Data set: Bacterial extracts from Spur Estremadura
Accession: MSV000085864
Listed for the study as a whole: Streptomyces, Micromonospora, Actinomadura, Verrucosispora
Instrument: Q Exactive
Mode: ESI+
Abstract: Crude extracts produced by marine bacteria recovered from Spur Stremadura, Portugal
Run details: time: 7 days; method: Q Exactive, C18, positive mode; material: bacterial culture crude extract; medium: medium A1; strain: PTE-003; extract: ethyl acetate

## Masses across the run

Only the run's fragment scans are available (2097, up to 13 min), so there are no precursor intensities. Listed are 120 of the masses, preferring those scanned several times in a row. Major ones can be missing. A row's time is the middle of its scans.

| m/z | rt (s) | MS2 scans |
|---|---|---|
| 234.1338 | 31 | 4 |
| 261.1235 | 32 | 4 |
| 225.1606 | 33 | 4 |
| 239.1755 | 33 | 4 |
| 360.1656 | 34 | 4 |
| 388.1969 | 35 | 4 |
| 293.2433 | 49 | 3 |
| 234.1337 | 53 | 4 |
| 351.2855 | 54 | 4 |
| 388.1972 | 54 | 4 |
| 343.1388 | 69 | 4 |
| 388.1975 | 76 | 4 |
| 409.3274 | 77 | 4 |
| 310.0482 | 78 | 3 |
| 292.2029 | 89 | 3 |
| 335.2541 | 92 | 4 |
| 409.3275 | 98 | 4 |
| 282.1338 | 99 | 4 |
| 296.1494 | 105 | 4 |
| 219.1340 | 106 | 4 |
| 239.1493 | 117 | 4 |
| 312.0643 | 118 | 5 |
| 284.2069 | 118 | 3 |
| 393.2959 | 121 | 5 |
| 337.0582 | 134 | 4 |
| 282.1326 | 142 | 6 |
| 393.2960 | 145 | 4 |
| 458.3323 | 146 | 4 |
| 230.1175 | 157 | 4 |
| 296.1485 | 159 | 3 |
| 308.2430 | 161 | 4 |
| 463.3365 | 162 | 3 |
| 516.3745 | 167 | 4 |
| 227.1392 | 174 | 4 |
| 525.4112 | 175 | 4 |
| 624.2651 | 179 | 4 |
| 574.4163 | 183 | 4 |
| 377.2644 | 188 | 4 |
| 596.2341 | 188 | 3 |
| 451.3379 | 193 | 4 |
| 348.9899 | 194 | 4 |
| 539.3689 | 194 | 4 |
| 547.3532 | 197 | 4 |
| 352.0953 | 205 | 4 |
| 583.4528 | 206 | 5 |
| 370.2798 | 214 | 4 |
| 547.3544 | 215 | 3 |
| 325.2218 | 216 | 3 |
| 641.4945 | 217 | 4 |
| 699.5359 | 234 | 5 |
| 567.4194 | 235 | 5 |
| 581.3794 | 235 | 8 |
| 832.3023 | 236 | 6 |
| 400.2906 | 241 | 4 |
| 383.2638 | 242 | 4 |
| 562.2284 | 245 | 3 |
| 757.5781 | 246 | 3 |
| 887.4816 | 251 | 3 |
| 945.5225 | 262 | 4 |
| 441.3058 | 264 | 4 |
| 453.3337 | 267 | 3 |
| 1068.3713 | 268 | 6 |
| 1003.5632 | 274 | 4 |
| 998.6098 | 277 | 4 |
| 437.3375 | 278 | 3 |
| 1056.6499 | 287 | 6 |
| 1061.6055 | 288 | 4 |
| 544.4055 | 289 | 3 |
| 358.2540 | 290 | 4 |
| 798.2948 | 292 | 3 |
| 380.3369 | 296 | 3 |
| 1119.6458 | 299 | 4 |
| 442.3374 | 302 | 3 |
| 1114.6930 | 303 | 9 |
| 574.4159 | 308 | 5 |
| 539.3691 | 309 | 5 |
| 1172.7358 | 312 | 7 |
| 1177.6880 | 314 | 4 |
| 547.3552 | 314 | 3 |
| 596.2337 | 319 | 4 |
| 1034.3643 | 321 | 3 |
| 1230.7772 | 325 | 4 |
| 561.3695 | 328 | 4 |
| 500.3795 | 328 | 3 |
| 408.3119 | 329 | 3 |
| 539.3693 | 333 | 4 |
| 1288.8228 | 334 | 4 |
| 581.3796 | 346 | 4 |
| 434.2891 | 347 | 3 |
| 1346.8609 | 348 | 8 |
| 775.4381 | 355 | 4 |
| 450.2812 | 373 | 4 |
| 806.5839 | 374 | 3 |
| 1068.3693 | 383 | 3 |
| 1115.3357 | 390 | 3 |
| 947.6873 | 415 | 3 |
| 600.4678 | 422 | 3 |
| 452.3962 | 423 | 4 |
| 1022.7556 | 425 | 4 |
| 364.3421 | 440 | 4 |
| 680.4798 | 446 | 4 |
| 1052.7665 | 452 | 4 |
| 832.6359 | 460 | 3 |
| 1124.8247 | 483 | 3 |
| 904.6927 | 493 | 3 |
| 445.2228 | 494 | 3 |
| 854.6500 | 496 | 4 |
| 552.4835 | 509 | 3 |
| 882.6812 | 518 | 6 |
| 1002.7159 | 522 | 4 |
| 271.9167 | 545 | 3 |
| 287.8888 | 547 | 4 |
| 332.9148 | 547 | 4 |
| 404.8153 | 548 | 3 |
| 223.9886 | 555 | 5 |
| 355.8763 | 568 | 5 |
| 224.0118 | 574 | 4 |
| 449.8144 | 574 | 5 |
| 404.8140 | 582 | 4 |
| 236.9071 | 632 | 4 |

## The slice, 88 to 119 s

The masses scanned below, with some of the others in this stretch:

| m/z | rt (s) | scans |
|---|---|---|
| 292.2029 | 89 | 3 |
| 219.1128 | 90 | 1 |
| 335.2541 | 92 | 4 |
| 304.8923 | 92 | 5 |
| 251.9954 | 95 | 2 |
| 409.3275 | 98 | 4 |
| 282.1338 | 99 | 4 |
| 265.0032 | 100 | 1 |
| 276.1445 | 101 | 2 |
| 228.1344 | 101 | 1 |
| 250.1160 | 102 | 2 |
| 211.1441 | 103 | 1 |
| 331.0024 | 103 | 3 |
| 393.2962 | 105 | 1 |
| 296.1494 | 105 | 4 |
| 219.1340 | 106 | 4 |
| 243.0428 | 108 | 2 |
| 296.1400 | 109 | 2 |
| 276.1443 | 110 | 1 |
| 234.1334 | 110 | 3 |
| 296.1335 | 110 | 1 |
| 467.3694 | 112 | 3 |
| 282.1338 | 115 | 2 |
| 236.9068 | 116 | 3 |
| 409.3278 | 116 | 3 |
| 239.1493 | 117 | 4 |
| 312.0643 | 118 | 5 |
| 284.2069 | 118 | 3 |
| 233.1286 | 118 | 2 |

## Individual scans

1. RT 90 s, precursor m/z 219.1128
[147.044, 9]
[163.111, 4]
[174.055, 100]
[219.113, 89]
[M+H]+ of C12H14N2O2; best candidate, uncertain: 2-[2-(dimethylamino)ethyl]isoindole-1,3-dione, CN(C)CCN1C(=O)c2ccccc2C1=O.
Annotated peaks:
  m/z 219.113 C12H15N2O2+ (precursor)
  m/z 174.055 C10H8NO2+ loss of C2H7N
  m/z 163.111 C11H15O+ loss of CN2O
  m/z 147.044 C9H7O2+ loss of C3H8N2
Structure candidates for C12H14N2O2 [M+H]+, most likely first:
  50% 2-[2-(dimethylamino)ethyl]isoindole-1,3-dione, CN(C)CCN1C(=O)c2ccccc2C1=O
  4% 2-[2-(ethylamino)ethyl]isoindole-1,3-dione, CCNCCN1C(=O)c2ccccc2C1=O
  46% not listed

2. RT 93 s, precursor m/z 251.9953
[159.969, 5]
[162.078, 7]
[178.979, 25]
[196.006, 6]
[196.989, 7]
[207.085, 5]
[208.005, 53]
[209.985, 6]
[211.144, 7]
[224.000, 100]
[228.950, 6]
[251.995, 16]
Neutral losses: CO to 224.000, CO2 to 208.005. Formula candidates: C10H6NO5S+ 0.41.

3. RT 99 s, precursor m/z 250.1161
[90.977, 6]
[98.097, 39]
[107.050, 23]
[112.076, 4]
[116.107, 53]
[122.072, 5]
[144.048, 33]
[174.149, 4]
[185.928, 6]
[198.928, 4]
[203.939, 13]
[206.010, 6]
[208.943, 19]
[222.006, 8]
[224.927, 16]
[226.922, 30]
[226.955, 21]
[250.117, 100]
Composition C10H17N3NaO3+; not identified further. Another ion of the same compound would help confirm this.

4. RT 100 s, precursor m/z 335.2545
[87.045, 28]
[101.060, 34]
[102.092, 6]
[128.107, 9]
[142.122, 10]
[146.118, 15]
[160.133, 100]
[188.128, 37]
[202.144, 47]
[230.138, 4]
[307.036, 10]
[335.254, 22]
C16H35N2O5+; most likely C16H34N2O5 as [M+H]+. No structure assigned.
Annotated peaks:
  m/z 335.254 C16H35N2O5+ (precursor)
  m/z 202.144 C10H20NO3+ loss of C6H15NO2
  m/z 188.128 C9H18NO3+ loss of C7H17NO2
  m/z 160.133 C8H18NO2+ loss of C8H17NO3
  m/z 146.118 C7H16NO2+ loss of C9H19NO3
  m/z 142.122 C8H16NO+ loss of C8H19NO4
  m/z 128.107 C7H14NO+
  m/z 102.092 C5H12NO+
  m/z 101.060 C5H9O2+
  m/z 87.045 C4H7O2+
Structure candidates for C16H34N2O5 [M+H]+, most likely first:
  15% CC(=O)OC(C)CN(CCN(CC(C)O)CC(C)O)CC(C)O (in silico)
  85% not listed

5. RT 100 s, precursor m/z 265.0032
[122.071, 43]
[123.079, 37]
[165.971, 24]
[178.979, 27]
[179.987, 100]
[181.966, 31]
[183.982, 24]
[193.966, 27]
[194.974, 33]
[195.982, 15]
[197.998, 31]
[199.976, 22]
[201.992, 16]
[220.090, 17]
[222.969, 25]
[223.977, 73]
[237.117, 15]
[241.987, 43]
Reads as inorganic or metal-containing ion.

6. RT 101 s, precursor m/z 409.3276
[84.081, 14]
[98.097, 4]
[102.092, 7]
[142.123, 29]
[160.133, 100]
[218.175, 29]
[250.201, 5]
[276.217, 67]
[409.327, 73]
Fragments with one fitting formula: 84.081 C5H10N+. Formula candidates: C20H45N2O6+ 0.20.

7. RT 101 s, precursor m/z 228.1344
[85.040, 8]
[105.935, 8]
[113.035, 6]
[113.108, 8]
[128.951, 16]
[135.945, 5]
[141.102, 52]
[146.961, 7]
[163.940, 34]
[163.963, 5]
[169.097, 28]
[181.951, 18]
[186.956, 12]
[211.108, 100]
C10H18N3O3+; most likely C10H17N3O3 as [M+H]+. No structure assigned. Likely class: Carboxylic acids and derivatives.
Annotated peaks:
  m/z 211.108 C10H15N2O3+ loss of NH3
  m/z 169.097 C8H13N2O2+ loss of C2H5NO
  m/z 141.102 C7H13N2O+ loss of C3H5NO2
  m/z 113.108 C6H13N2+ loss of C4H5NO3
  m/z 113.035 C4H5N2O2+ loss of C6H13NO
  m/z 85.040 C3H5N2O+ loss of C7H13NO2
Structure candidates for C10H17N3O3 [M+H]+, most likely first:
  22% CC(C)CC1NC(=O)C(CC(N)=O)NC1=O
  9% Cordycedipeptide A, CCC(C)C1NC(=O)C(CC(N)=O)NC1=O
  69% not listed

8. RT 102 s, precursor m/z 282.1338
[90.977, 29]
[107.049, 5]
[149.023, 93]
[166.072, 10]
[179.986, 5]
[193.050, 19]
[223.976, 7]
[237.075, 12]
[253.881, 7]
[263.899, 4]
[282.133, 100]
Tentative composition C14H20NO5+.
Annotated peaks:
  m/z 282.133 C14H20NO5+ (precursor)
  m/z 237.075 C12H13O5+ loss of C2H7N
  m/z 193.050 C10H9O4+ loss of C4H11NO
  m/z 149.023 C8H5O3+ loss of C6H15NO2
  m/z 107.049 C7H7O+ loss of C7H13NO4

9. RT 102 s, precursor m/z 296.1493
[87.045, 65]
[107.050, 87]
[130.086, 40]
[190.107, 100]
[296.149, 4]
C15H22NO5+; most likely C15H21NO5 as [M+H]+. No structure assigned.
Annotated peaks:
  m/z 296.149 C15H22NO5+ (precursor)
  m/z 190.107 C8H16NO4+ loss of C7H6O
  m/z 130.086 C6H12NO2+ loss of C9H10O3
  m/z 107.050 C7H7O+ loss of C8H15NO4
  m/z 87.045 C4H7O2+
Structure candidates for C15H21NO5 [M+H]+, most likely first:
  16% CC(=O)OCCN(CCOC(C)=O)Cc1ccccc1O (in silico)
  84% not listed

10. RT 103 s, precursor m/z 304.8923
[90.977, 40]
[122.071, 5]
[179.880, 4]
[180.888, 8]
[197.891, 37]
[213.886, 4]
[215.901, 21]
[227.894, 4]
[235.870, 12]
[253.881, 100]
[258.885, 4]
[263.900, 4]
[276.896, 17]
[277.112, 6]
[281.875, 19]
Reads as inorganic or metal-containing ion.

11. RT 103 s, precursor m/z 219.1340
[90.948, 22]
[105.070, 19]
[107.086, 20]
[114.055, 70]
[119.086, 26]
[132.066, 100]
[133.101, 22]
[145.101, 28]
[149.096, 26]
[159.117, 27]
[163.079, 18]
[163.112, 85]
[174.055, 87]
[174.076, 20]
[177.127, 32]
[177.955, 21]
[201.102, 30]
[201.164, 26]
Neutral losses: C2H7N to 174.076. Fragments with one fitting formula: 132.066 C5H10NO3+, 114.055 C5H8NO2+, 107.086 C8H11+.

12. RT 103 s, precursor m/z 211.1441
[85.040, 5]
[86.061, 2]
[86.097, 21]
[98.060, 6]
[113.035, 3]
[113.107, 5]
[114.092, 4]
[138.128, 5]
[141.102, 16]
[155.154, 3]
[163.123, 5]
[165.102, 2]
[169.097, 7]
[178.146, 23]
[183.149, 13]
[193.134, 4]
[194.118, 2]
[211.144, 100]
C11H19N2O2+; most likely C11H18N2O2 as [M+H]+. No structure assigned.
Annotated peaks:
  m/z 211.144 C11H19N2O2+ (precursor)
  m/z 194.118 C11H16NO2+ loss of NH3
  m/z 193.134 C11H17N2O+ loss of H2O
  m/z 183.149 C10H19N2O+ loss of CO
  m/z 169.097 C8H13N2O2+ loss of C3H6
  m/z 165.102 C9H13N2O+ loss of C2H6O
  m/z 163.123 C10H15N2+ loss of CH4O2
  m/z 155.154 C9H19N2+ loss of C2O2
  m/z 141.102 C7H13N2O+ loss of C4H6O
  m/z 138.128 C9H16N+ loss of C2H3NO2
  m/z 114.092 C6H12NO+ loss of C5H7NO
  m/z 113.107 C6H13N2+ loss of C5H6O2
  m/z 113.035 C4H5N2O2+ loss of C7H14
  m/z 98.060 C5H8NO+ loss of C6H11NO
  m/z 86.097 C5H12N+ loss of C6H7NO2
  m/z 86.061 C4H8NO+ loss of C7H11NO
  m/z 85.040 C3H5N2O+ loss of C8H14O

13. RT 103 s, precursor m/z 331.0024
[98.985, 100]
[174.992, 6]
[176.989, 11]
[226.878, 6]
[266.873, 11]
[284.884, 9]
Reads as inorganic or metal-containing ion.

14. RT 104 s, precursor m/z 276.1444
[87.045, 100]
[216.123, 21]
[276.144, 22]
[M+H]+ of C12H21NO6, probably 2-[bis(2-acetyloxyethyl)amino]ethyl acetate, CC(=O)OCCN(CCOC(C)=O)CCOC(C)=O. Likely class: Carboxylic acids and derivatives.
Annotated peaks:
  m/z 276.144 C12H22NO6+ (precursor)
  m/z 216.123 C10H18NO4+ loss of C2H4O2
  m/z 87.045 C4H7O2+ loss of C8H15NO4
Structure candidates for C12H21NO6 [M+H]+, most likely first:
  76% 2-[bis(2-acetyloxyethyl)amino]ethyl acetate, CC(=O)OCCN(CCOC(C)=O)CCOC(C)=O
  24% not listed

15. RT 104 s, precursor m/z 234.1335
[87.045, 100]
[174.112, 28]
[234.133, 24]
[M+H]+ of C10H19NO5; best candidate, uncertain: 2-[2-acetyloxyethyl(2-hydroxyethyl)amino]ethyl acetate, CC(=O)OCCN(CCO)CCOC(C)=O. Likely class: Carboxylic acids and derivatives.
Annotated peaks:
  m/z 234.133 C10H20NO5+ (precursor)
  m/z 174.112 C8H16NO3+ loss of C2H4O2
  m/z 87.045 C4H7O2+ loss of C6H13NO3
Structure candidates for C10H19NO5 [M+H]+, most likely first:
  64% 2-[2-acetyloxyethyl(2-hydroxyethyl)amino]ethyl acetate, CC(=O)OCCN(CCO)CCOC(C)=O
  36% not listed

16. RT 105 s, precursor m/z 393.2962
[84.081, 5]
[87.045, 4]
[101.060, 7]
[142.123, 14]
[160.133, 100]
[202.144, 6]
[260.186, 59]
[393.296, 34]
Formula candidates: C19H41N2O6+ 0.73. If C19H41N2O6+: fragment formulas: 260.186 C13H26NO4+, 202.144 C10H20NO3+, 160.133 C8H18NO2+, 142.123 C8H16NO+, 101.060 C5H9O2+, 87.045 C4H7O2+, 84.081 C5H10N+.

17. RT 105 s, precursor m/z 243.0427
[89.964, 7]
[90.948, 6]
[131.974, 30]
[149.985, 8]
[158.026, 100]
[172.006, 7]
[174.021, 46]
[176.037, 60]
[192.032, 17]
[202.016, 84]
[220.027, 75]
Reads as iron adduct ion (FeC8H15N2O3+).

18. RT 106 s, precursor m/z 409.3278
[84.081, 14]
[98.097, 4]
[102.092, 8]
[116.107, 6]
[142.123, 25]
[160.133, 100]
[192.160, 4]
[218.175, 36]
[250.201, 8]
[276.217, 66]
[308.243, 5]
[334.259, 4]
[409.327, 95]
Fragments with one fitting formula: 84.081 C5H10N+. Formula candidates: C20H45N2O6+ 0.10.

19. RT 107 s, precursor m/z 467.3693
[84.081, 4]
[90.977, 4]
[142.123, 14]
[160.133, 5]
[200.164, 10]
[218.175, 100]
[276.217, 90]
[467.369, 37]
Tentative composition C23H51N2O7+.
Annotated peaks:
  m/z 467.369 C23H51N2O7+ (precursor)
  m/z 276.217 C14H30NO4+ loss of C9H21NO3
  m/z 218.175 C11H24NO3+
  m/z 200.164 C11H22NO2+
  m/z 160.133 C8H18NO2+
  m/z 142.123 C8H16NO+
  m/z 84.081 C5H10N+

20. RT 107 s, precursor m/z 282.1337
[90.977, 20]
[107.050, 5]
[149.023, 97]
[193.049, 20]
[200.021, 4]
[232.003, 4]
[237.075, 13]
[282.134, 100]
Tentative composition C14H20NO5+.
Annotated peaks:
  m/z 282.134 C14H20NO5+ (precursor)
  m/z 237.075 C12H13O5+ loss of C2H7N
  m/z 193.049 C10H9O4+ loss of C4H11NO
  m/z 149.023 C8H5O3+ loss of C6H15NO2
  m/z 107.050 C7H7O+ loss of C7H13NO4

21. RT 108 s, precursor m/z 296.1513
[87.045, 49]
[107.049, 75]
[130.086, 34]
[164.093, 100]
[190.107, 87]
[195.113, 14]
C15H22NO5+; most likely C15H21NO5 as [M+H]+. No structure assigned.
Annotated peaks:
  m/z 190.107 C8H16NO4+ loss of C7H6O
  m/z 164.093 C6H14NO4+ loss of C9H8O
  m/z 130.086 C6H12NO2+ loss of C9H10O3
  m/z 107.049 C7H7O+ loss of C8H15NO4
  m/z 87.045 C4H7O2+
Structure candidates for C15H21NO5 [M+H]+, most likely first:
  16% CC(=O)OCCN(CCOC(C)=O)Cc1ccccc1O (in silico)
  84% not listed

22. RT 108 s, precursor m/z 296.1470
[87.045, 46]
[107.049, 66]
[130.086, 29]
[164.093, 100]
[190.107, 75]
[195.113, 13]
C15H22NO5+; most likely C15H21NO5 as [M+H]+. No structure assigned. This scan alone may not settle the call.
Annotated peaks:
  m/z 190.107 C8H16NO4+ loss of C7H6O
  m/z 164.093 C6H14NO4+ loss of C9H8O
  m/z 130.086 C6H12NO2+ loss of C9H10O3
  m/z 107.049 C7H7O+ loss of C8H15NO4
  m/z 87.045 C4H7O2+
Structure candidates for C15H21NO5 [M+H]+, most likely first:
  11% CC(=O)OCCN(CCOC(C)=O)Cc1ccccc1O (in silico)
  89% not listed

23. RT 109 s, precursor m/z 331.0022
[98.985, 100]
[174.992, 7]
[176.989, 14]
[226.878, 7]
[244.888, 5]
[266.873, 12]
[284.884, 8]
Reads as inorganic or metal-containing ion.

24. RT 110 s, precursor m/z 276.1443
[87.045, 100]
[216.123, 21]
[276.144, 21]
[M+H]+ of C12H21NO6, probably 2-[bis(2-acetyloxyethyl)amino]ethyl acetate, CC(=O)OCCN(CCOC(C)=O)CCOC(C)=O. Likely class: Carboxylic acids and derivatives.
Annotated peaks:
  m/z 276.144 C12H22NO6+ (precursor)
  m/z 216.123 C10H18NO4+ loss of C2H4O2
  m/z 87.045 C4H7O2+ loss of C8H15NO4
Structure candidates for C12H21NO6 [M+H]+, most likely first:
  76% 2-[bis(2-acetyloxyethyl)amino]ethyl acetate, CC(=O)OCCN(CCOC(C)=O)CCOC(C)=O
  24% not listed

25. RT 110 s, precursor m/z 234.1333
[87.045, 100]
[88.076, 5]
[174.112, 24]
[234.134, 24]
[M+H]+ of C10H19NO5; best candidate, uncertain: 2-[2-acetyloxyethyl(2-hydroxyethyl)amino]ethyl acetate, CC(=O)OCCN(CCO)CCOC(C)=O. Likely class: Carboxylic acids and derivatives.
Annotated peaks:
  m/z 234.134 C10H20NO5+ (precursor)
  m/z 174.112 C8H16NO3+ loss of C2H4O2
  m/z 88.076 C4H10NO+ loss of C6H10O4
  m/z 87.045 C4H7O2+ loss of C6H13NO3
Structure candidates for C10H19NO5 [M+H]+, most likely first:
  64% 2-[2-acetyloxyethyl(2-hydroxyethyl)amino]ethyl acetate, CC(=O)OCCN(CCO)CCOC(C)=O
  36% not listed

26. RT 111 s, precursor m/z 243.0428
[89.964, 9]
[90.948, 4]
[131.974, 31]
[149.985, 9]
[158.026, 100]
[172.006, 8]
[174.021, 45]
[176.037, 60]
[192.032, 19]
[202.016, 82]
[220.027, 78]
Reads as iron adduct ion (FeC8H15N2O3+).

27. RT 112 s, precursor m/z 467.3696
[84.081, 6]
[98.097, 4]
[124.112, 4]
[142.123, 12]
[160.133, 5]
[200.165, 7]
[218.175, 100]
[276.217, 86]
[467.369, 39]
Tentative composition C23H51N2O7+.
Annotated peaks:
  m/z 467.369 C23H51N2O7+ (precursor)
  m/z 276.217 C14H30NO4+ loss of C9H21NO3
  m/z 218.175 C11H24NO3+
  m/z 200.165 C11H22NO2+
  m/z 160.133 C8H18NO2+
  m/z 142.123 C8H16NO+
  m/z 124.112 C8H14N+
  m/z 98.097 C6H12N+
  m/z 84.081 C5H10N+

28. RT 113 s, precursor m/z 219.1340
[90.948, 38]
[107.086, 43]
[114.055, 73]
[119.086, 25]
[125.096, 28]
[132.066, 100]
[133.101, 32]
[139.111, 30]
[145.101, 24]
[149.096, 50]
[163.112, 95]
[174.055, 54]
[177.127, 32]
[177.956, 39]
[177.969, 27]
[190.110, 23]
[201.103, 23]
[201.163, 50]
Fragments with one fitting formula: 132.066 C5H10NO3+, 114.055 C5H8NO2+, 107.086 C8H11+.

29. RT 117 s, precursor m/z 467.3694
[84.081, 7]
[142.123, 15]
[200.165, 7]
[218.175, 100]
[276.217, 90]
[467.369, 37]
Tentative composition C23H51N2O7+.
Annotated peaks:
  m/z 467.369 C23H51N2O7+ (precursor)
  m/z 276.217 C14H30NO4+ loss of C9H21NO3
  m/z 218.175 C11H24NO3+
  m/z 200.165 C11H22NO2+
  m/z 142.123 C8H16NO+
  m/z 84.081 C5H10N+

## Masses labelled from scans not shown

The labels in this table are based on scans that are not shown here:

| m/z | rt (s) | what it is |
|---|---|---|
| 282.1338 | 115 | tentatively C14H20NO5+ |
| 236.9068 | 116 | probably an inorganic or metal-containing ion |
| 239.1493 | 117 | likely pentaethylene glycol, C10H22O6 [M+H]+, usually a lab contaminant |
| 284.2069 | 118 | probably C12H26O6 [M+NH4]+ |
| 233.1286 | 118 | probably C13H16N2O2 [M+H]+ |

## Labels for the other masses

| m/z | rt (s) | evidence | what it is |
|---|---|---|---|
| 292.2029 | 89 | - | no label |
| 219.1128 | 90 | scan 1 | tentatively 2-[2-(dimethylamino)ethyl]isoindole-1,3-dione, C12H14N2O2 [M+H]+ |
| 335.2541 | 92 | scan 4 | probably C16H34N2O5 [M+H]+ |
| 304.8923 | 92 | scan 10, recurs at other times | probably an inorganic or metal-containing ion (perhaps background, or a peak's tail) |
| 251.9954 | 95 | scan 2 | no label |
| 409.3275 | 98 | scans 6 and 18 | no label |
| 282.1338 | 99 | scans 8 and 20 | tentatively C14H20NO5+ |
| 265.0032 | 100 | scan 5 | probably an inorganic or metal-containing ion |
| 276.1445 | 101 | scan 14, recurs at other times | likely 2-[bis(2-acetyloxyethyl)amino]ethyl acetate, C12H21NO6 [M+H]+, usually a lab contaminant (perhaps background, or a peak's tail) |
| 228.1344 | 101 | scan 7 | probably C10H17N3O3 [M+H]+ |
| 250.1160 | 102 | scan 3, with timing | probably [M+Na]+ of the molecule that gives 228.1344 (C10H17N3O3) |
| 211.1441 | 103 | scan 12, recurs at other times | probably C11H18N2O2 [M+H]+ (perhaps background, or a peak's tail) |
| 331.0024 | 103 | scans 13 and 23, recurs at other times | probably an inorganic or metal-containing ion (perhaps background, or a peak's tail) |
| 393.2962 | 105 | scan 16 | no label |
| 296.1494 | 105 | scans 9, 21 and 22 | probably C15H21NO5 [M+H]+ |
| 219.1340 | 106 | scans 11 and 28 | no label |
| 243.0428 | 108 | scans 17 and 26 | probably an iron adduct ion |
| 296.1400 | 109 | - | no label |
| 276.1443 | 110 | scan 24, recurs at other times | likely 2-[bis(2-acetyloxyethyl)amino]ethyl acetate, C12H21NO6 [M+H]+, usually a lab contaminant (perhaps background, or a peak's tail) |
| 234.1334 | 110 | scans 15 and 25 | tentatively 2-[2-acetyloxyethyl(2-hydroxyethyl)amino]ethyl acetate, C10H19NO5 [M+H]+ |
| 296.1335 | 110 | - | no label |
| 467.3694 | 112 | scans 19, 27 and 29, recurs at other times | tentatively C23H51N2O7+ (perhaps background, or a peak's tail) |
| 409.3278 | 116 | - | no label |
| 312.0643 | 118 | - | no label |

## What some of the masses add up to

- At 101 s, 2 masses probably come from one molecule, C10H17N3O3: 228.1344 [M+H]+ and 250.1160 [M+Na]+.